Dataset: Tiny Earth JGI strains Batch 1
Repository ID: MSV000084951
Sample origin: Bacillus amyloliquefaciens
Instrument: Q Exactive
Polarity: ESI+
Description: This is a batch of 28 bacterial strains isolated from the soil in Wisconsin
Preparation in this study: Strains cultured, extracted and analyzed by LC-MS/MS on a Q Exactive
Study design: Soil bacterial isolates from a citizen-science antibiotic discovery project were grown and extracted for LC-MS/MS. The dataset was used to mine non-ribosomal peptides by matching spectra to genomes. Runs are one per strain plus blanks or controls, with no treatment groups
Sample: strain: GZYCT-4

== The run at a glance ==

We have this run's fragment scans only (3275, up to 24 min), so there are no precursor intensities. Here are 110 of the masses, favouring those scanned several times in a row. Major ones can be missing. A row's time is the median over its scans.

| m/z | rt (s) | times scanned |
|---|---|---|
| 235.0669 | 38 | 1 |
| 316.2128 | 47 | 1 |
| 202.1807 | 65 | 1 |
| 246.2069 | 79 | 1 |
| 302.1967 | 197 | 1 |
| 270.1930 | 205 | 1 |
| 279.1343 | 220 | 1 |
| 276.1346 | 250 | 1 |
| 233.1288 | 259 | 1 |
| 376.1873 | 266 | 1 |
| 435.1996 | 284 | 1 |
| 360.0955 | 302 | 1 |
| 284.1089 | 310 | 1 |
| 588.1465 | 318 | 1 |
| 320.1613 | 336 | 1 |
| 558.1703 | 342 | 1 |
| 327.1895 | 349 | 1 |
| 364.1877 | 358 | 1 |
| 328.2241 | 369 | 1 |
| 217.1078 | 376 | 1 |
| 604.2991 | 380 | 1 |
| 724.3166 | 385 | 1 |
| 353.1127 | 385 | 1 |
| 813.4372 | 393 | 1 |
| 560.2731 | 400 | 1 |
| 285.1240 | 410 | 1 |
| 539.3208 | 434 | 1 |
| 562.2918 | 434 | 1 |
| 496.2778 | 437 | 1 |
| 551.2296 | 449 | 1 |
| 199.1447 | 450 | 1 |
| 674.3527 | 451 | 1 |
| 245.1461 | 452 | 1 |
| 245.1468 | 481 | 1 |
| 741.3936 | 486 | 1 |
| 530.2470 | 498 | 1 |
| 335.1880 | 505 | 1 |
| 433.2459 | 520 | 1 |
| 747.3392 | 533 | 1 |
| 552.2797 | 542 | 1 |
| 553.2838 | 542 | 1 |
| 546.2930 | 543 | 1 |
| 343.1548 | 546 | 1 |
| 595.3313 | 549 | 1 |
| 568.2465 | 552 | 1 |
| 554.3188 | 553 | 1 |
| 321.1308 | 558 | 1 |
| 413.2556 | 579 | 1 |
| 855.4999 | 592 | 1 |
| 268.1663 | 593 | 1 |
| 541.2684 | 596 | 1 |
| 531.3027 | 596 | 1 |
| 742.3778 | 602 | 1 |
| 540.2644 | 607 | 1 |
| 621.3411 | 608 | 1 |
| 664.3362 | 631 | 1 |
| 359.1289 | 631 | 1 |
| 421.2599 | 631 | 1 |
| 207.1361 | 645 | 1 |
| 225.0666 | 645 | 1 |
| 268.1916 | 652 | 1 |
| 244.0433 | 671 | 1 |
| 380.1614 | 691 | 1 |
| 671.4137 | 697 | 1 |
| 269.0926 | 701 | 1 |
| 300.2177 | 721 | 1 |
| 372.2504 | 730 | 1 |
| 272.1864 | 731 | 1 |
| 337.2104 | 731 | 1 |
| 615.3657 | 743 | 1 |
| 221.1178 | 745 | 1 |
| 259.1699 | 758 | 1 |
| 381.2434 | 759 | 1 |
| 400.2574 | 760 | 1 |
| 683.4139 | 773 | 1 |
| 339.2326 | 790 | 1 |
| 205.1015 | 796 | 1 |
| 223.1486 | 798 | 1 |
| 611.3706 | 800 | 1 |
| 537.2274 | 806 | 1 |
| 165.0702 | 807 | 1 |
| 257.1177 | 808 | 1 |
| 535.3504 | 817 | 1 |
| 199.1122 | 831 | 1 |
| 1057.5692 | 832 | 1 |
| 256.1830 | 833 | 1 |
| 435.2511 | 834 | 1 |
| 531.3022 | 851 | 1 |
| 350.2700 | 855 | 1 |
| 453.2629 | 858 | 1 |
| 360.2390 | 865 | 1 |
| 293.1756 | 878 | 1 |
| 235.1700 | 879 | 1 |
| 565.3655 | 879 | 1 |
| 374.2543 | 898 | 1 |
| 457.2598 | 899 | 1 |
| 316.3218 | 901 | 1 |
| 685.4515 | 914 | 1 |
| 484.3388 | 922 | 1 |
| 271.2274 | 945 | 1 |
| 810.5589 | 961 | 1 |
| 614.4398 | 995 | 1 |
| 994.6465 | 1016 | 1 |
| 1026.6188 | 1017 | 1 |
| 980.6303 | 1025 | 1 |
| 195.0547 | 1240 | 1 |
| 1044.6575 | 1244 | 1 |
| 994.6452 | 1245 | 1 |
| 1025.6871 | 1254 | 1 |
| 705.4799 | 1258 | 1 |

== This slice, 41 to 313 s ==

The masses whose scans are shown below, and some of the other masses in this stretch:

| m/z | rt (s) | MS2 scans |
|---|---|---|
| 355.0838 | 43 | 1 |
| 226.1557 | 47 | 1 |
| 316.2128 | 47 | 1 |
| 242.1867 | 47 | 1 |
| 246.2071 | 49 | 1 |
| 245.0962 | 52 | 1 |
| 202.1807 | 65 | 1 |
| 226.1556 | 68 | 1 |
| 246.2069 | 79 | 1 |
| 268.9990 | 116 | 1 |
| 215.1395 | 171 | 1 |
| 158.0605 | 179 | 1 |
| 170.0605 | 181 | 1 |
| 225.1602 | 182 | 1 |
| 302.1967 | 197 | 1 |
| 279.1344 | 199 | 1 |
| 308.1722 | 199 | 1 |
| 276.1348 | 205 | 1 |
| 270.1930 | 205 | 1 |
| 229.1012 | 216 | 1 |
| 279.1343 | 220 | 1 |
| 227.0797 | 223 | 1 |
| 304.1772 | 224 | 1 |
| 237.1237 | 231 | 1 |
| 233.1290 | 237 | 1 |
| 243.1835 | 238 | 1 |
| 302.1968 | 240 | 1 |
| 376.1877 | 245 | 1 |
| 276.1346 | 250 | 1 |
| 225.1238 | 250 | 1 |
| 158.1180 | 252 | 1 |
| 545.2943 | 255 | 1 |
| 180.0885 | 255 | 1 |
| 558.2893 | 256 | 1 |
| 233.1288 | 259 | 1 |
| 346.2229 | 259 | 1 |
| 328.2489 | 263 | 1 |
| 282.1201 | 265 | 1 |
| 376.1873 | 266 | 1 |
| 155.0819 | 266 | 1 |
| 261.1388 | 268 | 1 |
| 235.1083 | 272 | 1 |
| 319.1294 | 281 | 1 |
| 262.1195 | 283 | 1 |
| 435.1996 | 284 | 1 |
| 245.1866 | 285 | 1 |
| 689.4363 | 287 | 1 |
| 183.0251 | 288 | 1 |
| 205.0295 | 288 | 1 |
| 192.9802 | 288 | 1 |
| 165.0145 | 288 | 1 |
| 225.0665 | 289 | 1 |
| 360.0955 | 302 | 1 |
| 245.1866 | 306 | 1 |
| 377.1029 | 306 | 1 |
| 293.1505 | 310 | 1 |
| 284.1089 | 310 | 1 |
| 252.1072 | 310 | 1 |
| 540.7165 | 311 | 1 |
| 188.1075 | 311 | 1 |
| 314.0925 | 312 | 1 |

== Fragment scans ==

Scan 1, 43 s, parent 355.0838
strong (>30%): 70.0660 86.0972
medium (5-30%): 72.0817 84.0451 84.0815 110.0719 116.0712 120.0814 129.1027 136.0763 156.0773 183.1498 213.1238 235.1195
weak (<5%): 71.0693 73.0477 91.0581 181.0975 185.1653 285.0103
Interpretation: By mass alone: 156.0773 C6H10N3O2+, 136.0763 C8H10NO+, 129.1027 C6H13N2O+, 120.0814 C8H10N+, 116.0712 C5H10NO2+, 110.0719 C5H8N3+, 86.0972 C5H12N+, 84.0815 C5H10N+, 84.0451 C4H6NO+. Commonly read as 110.0719 (histidine immonium), 86.0972 (leucine or isoleucine immonium), 84.0815 (lysine or pipecolate immonium), though other structures fit.

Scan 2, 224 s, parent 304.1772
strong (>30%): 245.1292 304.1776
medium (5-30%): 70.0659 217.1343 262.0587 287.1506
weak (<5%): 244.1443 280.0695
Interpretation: Ion C15H22N5O2+, likely [M+H]+ of C15H21N5O2; structure open.
Fragment ions: 70.0659: C4H8N+; 217.1343: C13H17N2O+ (loss of C2H5N3O); 245.1292: C14H17N2O2+ (loss of CH5N3); 287.1506: C15H19N4O2+ (loss of NH3); 304.1776: precursor
Candidates for C15H21N5O2 [M+H]+, with the chance of each: N=C(N)NCCCC1NC(=O)C(Cc2ccccc2)NC1=O (0.35); not listed (0.65)

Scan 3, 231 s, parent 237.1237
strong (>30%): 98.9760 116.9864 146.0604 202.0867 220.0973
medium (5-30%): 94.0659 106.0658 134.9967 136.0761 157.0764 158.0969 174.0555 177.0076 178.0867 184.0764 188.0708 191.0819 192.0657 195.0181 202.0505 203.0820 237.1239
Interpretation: Ion formula C12H17N2O3+; adduct and structure open.
Fragment ions: 94.0659: C6H8N+; 106.0658: C7H8N+; 136.0761: C8H10NO+; 146.0604: C9H8NO+ (loss of C3H9NO2); 157.0764: C10H9N2+; 158.0969: C11H12N+ (loss of CH5NO3); 174.0555: C10H8NO2+; 178.0867: C10H12NO2+ (loss of C2H5NO); 184.0764: C12H10NO+ (loss of 2 H2O + NH3); 188.0708: C11H10NO2+; 191.0819: C10H11N2O2+ (loss of C2H6O); 192.0657: C10H10NO3+ (loss of C2H7N); 202.0867: C12H12NO2+ (loss of H2O + NH3); 203.0820: C11H11N2O2+; 220.0973: C12H14NO3+ (loss of NH3); 237.1239: precursor

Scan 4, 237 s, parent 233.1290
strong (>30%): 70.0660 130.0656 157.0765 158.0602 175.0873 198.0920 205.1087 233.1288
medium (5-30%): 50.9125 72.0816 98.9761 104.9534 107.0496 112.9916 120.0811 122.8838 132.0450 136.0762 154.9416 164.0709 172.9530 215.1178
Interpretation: Ion formula C13H17N2O2+; adduct and structure open.
Fragment ions: 70.0660: C4H8N+; 72.0816: C4H10N+; 107.0496: C7H7O+; 120.0811: C8H10N+; 130.0656: C9H8N+; 132.0450: C8H6NO+; 136.0762: C8H10NO+ (loss of C5H7NO); 157.0765: C10H9N2+ (loss of C3H8O2); 158.0602: C10H8NO+ (loss of C3H9NO); 164.0709: C9H10NO2+ (loss of C4H7N); 175.0873: C10H11N2O+ (loss of C3H6O); 198.0920: C13H12NO+ (loss of H2O + NH3); 215.1178: C13H15N2O+ (loss of H2O); 233.1288: precursor

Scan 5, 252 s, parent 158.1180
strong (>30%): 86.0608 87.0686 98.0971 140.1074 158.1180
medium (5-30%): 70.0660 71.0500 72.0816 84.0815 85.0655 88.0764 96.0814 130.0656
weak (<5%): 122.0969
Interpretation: Ion C8H16NO2+, likely [M+H]+ of C8H15NO2; structure open.
Fragment ions: 70.0660: C4H8N+ (loss of C4H8O2); 71.0500: C4H7O+ (loss of C4H9NO); 72.0816: C4H10N+ (loss of C4H6O2); 84.0815: C5H10N+ (loss of C3H6O2); 85.0655: C5H9O+ (loss of C3H7NO); 86.0608: C4H8NO+ (loss of C4H8O); 88.0764: C4H10NO+ (loss of C4H6O); 96.0814: C6H10N+ (loss of C2H6O2); 98.0971: C6H12N+ (loss of C2H4O2); 122.0969: C8H12N+ (loss of 2 H2O); 140.1074: C8H14NO+ (loss of H2O); 158.1180: precursor

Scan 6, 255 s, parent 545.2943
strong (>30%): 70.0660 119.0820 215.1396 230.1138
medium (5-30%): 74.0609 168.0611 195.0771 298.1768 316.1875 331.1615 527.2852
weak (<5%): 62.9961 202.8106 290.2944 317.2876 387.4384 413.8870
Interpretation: Ion C23H41N6O9+, likely [M+H]+ of C23H40N6O9; structure open.
Fragment ions: 70.0660: C4H8N+; 74.0609: C3H8NO+; 119.0820: C4H11N2O2+; 195.0771: C9H11N2O3+; 215.1396: C10H19N2O3+; 230.1138: C9H16N3O4+; 298.1768: C14H24N3O4+; 316.1875: C14H26N3O5+; 331.1615: C13H23N4O6+; 527.2852: C23H39N6O8+ (loss of H2O)

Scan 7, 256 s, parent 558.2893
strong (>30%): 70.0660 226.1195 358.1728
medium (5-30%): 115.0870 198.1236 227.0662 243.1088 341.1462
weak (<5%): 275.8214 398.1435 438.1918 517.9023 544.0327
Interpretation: Ion C23H40N7O9+, likely [M+H]+ of C23H39N7O9; structure open. Class: Polypeptides.
Fragment ions: 70.0660: C4H8N+; 115.0870: C5H11N2O+; 198.1236: C9H16N3O2+; 226.1195: C10H16N3O3+; 227.0662: C9H11N2O5+; 341.1462: C14H21N4O6+; 358.1728: C14H24N5O6+; 398.1435: C14H20N7O7+
Candidates for C23H39N7O9 [M+H]+, with the chance of each: CC(C)CC(NC(=O)C(N)CO)C(=O)N1CCCC1C(=O)NC(CCC(N)=O)C(=O)NC(CC(N)=O)C(=O)O (0.06); CCC(C)C(NC(=O)C(N)CO)C(=O)N1CCCC1C(=O)NC(CCC(N)=O)C(=O)NC(CC(N)=O)C(=O)O (in silico) (0.06); not listed (0.88)

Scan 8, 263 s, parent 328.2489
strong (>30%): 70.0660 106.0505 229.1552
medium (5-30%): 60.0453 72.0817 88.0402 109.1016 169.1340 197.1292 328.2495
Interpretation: Ion C18H34NO4+, likely [M+H]+ of C18H33NO4; structure open. Class: Carboxylic acids and derivatives.
Fragment ions: 60.0453: C2H6NO+; 70.0660: C4H8N+; 72.0817: C4H10N+; 88.0402: C3H6NO2+; 106.0505: C3H8NO3+; 109.1016: C8H13+; 328.2495: precursor

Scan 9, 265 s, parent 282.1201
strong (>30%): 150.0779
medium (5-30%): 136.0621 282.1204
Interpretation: Ion formula C11H16N5O4+; adduct and structure open.
Fragment ions: 136.0621: C5H6N5+; 150.0779: C6H8N5+; 282.1204: precursor

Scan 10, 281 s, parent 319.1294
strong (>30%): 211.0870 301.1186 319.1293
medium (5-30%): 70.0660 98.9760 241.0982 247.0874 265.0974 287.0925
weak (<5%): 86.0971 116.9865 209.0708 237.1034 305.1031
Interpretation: Ion C16H19N2O5+, likely [M+H]+ of C16H18N2O5; structure open.
Fragment ions: 70.0660: C4H8N+; 86.0971: C5H12N+; 209.0708: C13H9N2O+; 211.0870: C13H11N2O+; 237.1034: C15H13N2O+; 241.0982: C14H13N2O2+ (loss of C2H6O3); 247.0874: C16H11N2O+; 265.0974: C16H13N2O2+ (loss of 3 H2O); 301.1186: C16H17N2O4+ (loss of H2O); 319.1293: precursor
Candidates for C16H18N2O5 [M+H]+, with the chance of each: 1-(1H-benzo[f]benzimidazol-2-yl)pentane-1,2,3,4,5-pentol, OCC(O)C(O)C(O)C(O)c1nc2cc3ccccc3cc2[nH]1 (0.09); 1-(9H-pyrido[3,4-b]indol-1-yl)pentane-1,2,3,4,5-pentol, OCC(O)C(O)C(O)C(O)c1nccc2c1[nH]c1ccccc12 (in silico) (0.05); OCc1cc2c([nH]c3ccccc32)c(C(O)C(O)C(O)CO)n1 (0.04); 1-(1H-perimidin-2-yl)pentane-1,2,3,4,5-pentol, OCC(O)C(O)C(O)C(O)C1=Nc2cccc3cccc(c23)N1 (0.03); not listed (0.79)

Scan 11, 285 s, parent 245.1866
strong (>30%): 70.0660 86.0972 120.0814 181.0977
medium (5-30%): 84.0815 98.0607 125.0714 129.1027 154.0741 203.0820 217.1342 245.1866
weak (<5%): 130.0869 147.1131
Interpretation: Ion C12H25N2O3+, likely [M+H]+ of C12H24N2O3; structure open. Class: Carboxylic acids and derivatives.
Fragment ions: 70.0660: C4H8N+; 84.0815: C5H10N+; 86.0972: C5H12N+; 98.0607: C5H8NO+; 120.0814: C8H10N+; 125.0714: C6H9N2O+; 129.1027: C6H13N2O+; 130.0869: C6H12NO2+; 147.1131: C6H15N2O2+ (loss of C6H10O); 245.1866: precursor
Candidates for C12H24N2O3 [M+H]+, with the chance of each: Isoleucylisoleucine, CCC(C)C(N)C(=O)NC(C(=O)O)C(C)CC (0.08); H-Leu-Ile-OH, CCC(C)C(NC(=O)C(N)CC(C)C)C(=O)O (0.06); Leucylleucine, CC(C)CC(N)C(=O)NC(CC(C)C)C(=O)O (0.05); H-Ile-Leu-OH, CCC(C)C(N)C(=O)NC(CC(C)C)C(=O)O (0.04); not listed (0.77)

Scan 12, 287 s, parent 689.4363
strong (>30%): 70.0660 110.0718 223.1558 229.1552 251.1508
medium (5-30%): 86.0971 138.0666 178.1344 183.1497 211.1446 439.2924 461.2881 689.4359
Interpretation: Tentatively CC(C)CC(NC(=O)C1CCCN1C(=O)C(CC(C)C)NC(=O)C1CCCN1C(=O)C(CC(C)C)NC(=O)C(N)Cc1cnc[nH]1)C(=O)O or a related isomer (C34H56N8O7, [M+H]+).
Fragment ions: 70.0660: C4H8N+; 86.0971: C5H12N+; 110.0718: C5H8N3+; 138.0666: C6H8N3O+; 178.1344: C10H16N3+; 183.1497: C10H19N2O+; 211.1446: C11H19N2O2+; 223.1558: C11H19N4O+; 229.1552: C11H21N2O3+; 439.2924: C22H39N4O5+; 461.2881: C23H37N6O4+; 689.4359: precursor
Candidates for C34H56N8O7 [M+H]+, with the chance of each: CC(C)CC(NC(=O)C1CCCN1C(=O)C(CC(C)C)NC(=O)C1CCCN1C(=O)C(CC(C)C)NC(=O)C(N)Cc1cnc[nH]1)C(=O)O (0.31); CC(C)CC(N)C(=O)NC(Cc1cnc[nH]1)C(=O)NC(CC(C)C)C(=O)N1CCCC1C(=O)NC(CC(C)C)C(=O)N1CCCC1C(=O)O (0.04); not listed (0.65)

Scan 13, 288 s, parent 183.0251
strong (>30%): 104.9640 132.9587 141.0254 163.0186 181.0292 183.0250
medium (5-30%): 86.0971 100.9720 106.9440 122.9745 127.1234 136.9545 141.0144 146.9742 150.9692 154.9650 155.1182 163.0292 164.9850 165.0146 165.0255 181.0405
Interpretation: Precursor loses H2O to 165.0146, HF to 163.0186, C2H2O to 141.0144.

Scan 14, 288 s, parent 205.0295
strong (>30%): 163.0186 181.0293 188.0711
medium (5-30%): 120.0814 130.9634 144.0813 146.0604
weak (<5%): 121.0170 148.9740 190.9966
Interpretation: Precursor loses C2H2O to 163.0186.

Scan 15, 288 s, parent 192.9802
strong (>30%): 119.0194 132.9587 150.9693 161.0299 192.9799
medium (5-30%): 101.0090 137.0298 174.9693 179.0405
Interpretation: Reads as iron adduct ion (FeC4H9O5+).

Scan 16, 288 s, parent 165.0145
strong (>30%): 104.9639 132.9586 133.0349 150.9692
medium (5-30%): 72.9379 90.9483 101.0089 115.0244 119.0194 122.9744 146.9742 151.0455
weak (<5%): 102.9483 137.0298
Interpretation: Likely inorganic or metal-containing ion.

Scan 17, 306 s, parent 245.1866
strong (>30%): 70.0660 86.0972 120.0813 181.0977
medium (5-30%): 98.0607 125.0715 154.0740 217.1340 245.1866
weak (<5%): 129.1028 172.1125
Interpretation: Ion C12H25N2O3+, likely [M+H]+ of C12H24N2O3; structure open. Class: Carboxylic acids and derivatives.
Fragment ions: 70.0660: C4H8N+; 86.0972: C5H12N+; 98.0607: C5H8NO+; 120.0813: C8H10N+; 125.0715: C6H9N2O+; 129.1028: C6H13N2O+; 245.1866: precursor

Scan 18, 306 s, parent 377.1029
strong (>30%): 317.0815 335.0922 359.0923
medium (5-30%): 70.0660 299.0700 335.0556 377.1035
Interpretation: Ion formula C22H17O6+; adduct and structure open.
Fragment ions: 317.0815: C20H13O4+ (loss of C2H4O2); 335.0556: C19H11O6+ (loss of C3H6); 335.0922: C20H15O5+ (loss of C2H2O); 359.0923: C22H15O5+ (loss of H2O); 377.1035: precursor

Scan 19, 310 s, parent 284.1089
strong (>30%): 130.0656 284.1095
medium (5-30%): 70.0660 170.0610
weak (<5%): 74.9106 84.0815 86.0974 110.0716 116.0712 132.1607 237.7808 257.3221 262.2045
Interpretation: By mass alone: 130.0656 C9H8N+, 116.0712 C5H10NO2+, 84.0815 C5H10N+. Commonly read as 130.0656 (indole methylene), though other structures fit.

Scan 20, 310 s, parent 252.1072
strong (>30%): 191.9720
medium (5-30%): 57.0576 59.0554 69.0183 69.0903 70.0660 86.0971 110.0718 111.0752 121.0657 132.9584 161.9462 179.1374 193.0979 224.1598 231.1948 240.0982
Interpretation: By mass alone: 121.0657 C8H9O+, 110.0718 C5H8N3+, 86.0971 C5H12N+. Commonly read as 110.0718 (histidine immonium), 86.0971 (leucine or isoleucine immonium), though other structures fit.

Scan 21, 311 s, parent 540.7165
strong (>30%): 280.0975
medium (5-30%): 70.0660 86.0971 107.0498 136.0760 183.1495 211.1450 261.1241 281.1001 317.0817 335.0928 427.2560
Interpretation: By mass alone: 136.0760 C8H10NO+, 107.0498 C7H7O+, 86.0971 C5H12N+.

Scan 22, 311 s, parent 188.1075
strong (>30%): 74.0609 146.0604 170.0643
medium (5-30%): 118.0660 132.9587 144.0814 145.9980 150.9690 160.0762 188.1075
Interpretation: Ion formula C12H14NO+; adduct and structure open.
Fragment ions: 74.0609: C3H8NO+; 118.0660: C8H8N+ (loss of C4H6O); 144.0814: C10H10N+ (loss of C2H4O); 146.0604: C9H8NO+ (loss of C3H6); 160.0762: C10H10NO+ (loss of C2H4); 188.1075: precursor
Candidates for C12H13NO [M+H]+, with the chance of each: 1-propan-2-ylindole-3-carbaldehyde, CC(C)n1cc(C=O)c2ccccc21 (0.10); not listed (0.90)

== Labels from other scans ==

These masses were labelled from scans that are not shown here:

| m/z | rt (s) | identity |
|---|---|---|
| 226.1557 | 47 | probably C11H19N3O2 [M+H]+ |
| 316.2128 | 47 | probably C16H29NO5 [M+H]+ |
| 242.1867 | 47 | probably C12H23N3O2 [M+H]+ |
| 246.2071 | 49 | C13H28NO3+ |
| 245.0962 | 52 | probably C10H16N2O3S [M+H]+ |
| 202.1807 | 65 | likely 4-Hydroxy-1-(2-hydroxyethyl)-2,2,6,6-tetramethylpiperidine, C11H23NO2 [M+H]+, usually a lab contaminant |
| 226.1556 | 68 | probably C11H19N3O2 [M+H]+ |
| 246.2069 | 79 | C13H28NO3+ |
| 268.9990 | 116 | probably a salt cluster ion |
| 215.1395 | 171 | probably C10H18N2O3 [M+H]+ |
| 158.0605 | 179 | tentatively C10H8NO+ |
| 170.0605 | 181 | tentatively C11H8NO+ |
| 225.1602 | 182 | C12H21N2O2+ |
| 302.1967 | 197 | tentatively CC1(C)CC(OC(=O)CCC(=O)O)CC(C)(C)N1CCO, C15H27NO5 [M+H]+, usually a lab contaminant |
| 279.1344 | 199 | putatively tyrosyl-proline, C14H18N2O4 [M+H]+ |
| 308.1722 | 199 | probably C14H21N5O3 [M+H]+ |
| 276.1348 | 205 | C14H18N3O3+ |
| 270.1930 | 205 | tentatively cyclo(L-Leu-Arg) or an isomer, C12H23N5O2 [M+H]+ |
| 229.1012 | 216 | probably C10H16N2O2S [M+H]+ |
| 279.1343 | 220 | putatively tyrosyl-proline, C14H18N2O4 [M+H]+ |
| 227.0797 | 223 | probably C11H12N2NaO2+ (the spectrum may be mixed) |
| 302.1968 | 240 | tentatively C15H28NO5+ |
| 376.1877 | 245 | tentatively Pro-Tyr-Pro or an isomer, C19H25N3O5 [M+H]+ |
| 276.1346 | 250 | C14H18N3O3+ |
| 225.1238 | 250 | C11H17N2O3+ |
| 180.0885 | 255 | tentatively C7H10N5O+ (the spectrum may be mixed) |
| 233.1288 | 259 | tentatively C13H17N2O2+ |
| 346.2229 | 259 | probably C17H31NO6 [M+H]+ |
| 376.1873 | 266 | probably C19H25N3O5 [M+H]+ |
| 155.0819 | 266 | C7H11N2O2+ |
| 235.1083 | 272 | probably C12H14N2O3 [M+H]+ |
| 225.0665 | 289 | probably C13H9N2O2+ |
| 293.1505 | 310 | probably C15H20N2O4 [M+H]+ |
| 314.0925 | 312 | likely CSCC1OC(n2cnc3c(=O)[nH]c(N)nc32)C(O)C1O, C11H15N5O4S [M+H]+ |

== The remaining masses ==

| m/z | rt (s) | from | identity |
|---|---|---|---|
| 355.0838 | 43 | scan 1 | not assigned |
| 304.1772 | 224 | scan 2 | probably C15H21N5O2 [M+H]+ |
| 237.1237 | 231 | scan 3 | C12H17N2O3+ |
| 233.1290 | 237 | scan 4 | C13H17N2O2+ |
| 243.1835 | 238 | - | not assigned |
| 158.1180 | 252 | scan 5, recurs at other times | probably C8H15NO2 [M+H]+ (perhaps background, or a peak's tail) |
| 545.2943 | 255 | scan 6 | probably C23H40N6O9 [M+H]+ |
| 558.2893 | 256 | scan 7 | probably C23H39N7O9 [M+H]+ |
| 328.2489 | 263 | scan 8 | probably C18H33NO4 [M+H]+ |
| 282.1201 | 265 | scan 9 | C11H16N5O4+ |
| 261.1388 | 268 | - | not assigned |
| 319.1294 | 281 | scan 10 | probably C16H18N2O5 [M+H]+ |
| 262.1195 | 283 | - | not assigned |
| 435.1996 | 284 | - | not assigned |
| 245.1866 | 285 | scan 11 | probably C12H24N2O3 [M+H]+ |
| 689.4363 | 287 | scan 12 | tentatively CC(C)CC(NC(=O)C1CCCN1C(=O)C(CC(C)C)NC(=O)C1CCCN1C(=O)C(CC(C)C)NC(=O)C(N)Cc1cnc[nH]1)C(=O)O or an isomer, C34H56N8O7 [M+H]+ |
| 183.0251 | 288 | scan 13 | not assigned |
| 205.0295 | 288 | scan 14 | not assigned |
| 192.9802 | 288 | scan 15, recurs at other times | probably an iron adduct ion (perhaps background, or a peak's tail) |
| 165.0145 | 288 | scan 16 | probably an inorganic or metal-containing ion |
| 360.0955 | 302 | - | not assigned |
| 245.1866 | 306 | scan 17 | probably C12H24N2O3 [M+H]+ |
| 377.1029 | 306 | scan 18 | C22H17O6+ |
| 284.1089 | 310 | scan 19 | not assigned |
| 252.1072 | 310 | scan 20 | not assigned |
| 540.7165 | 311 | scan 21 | not assigned |
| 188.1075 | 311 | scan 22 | C12H14NO+ |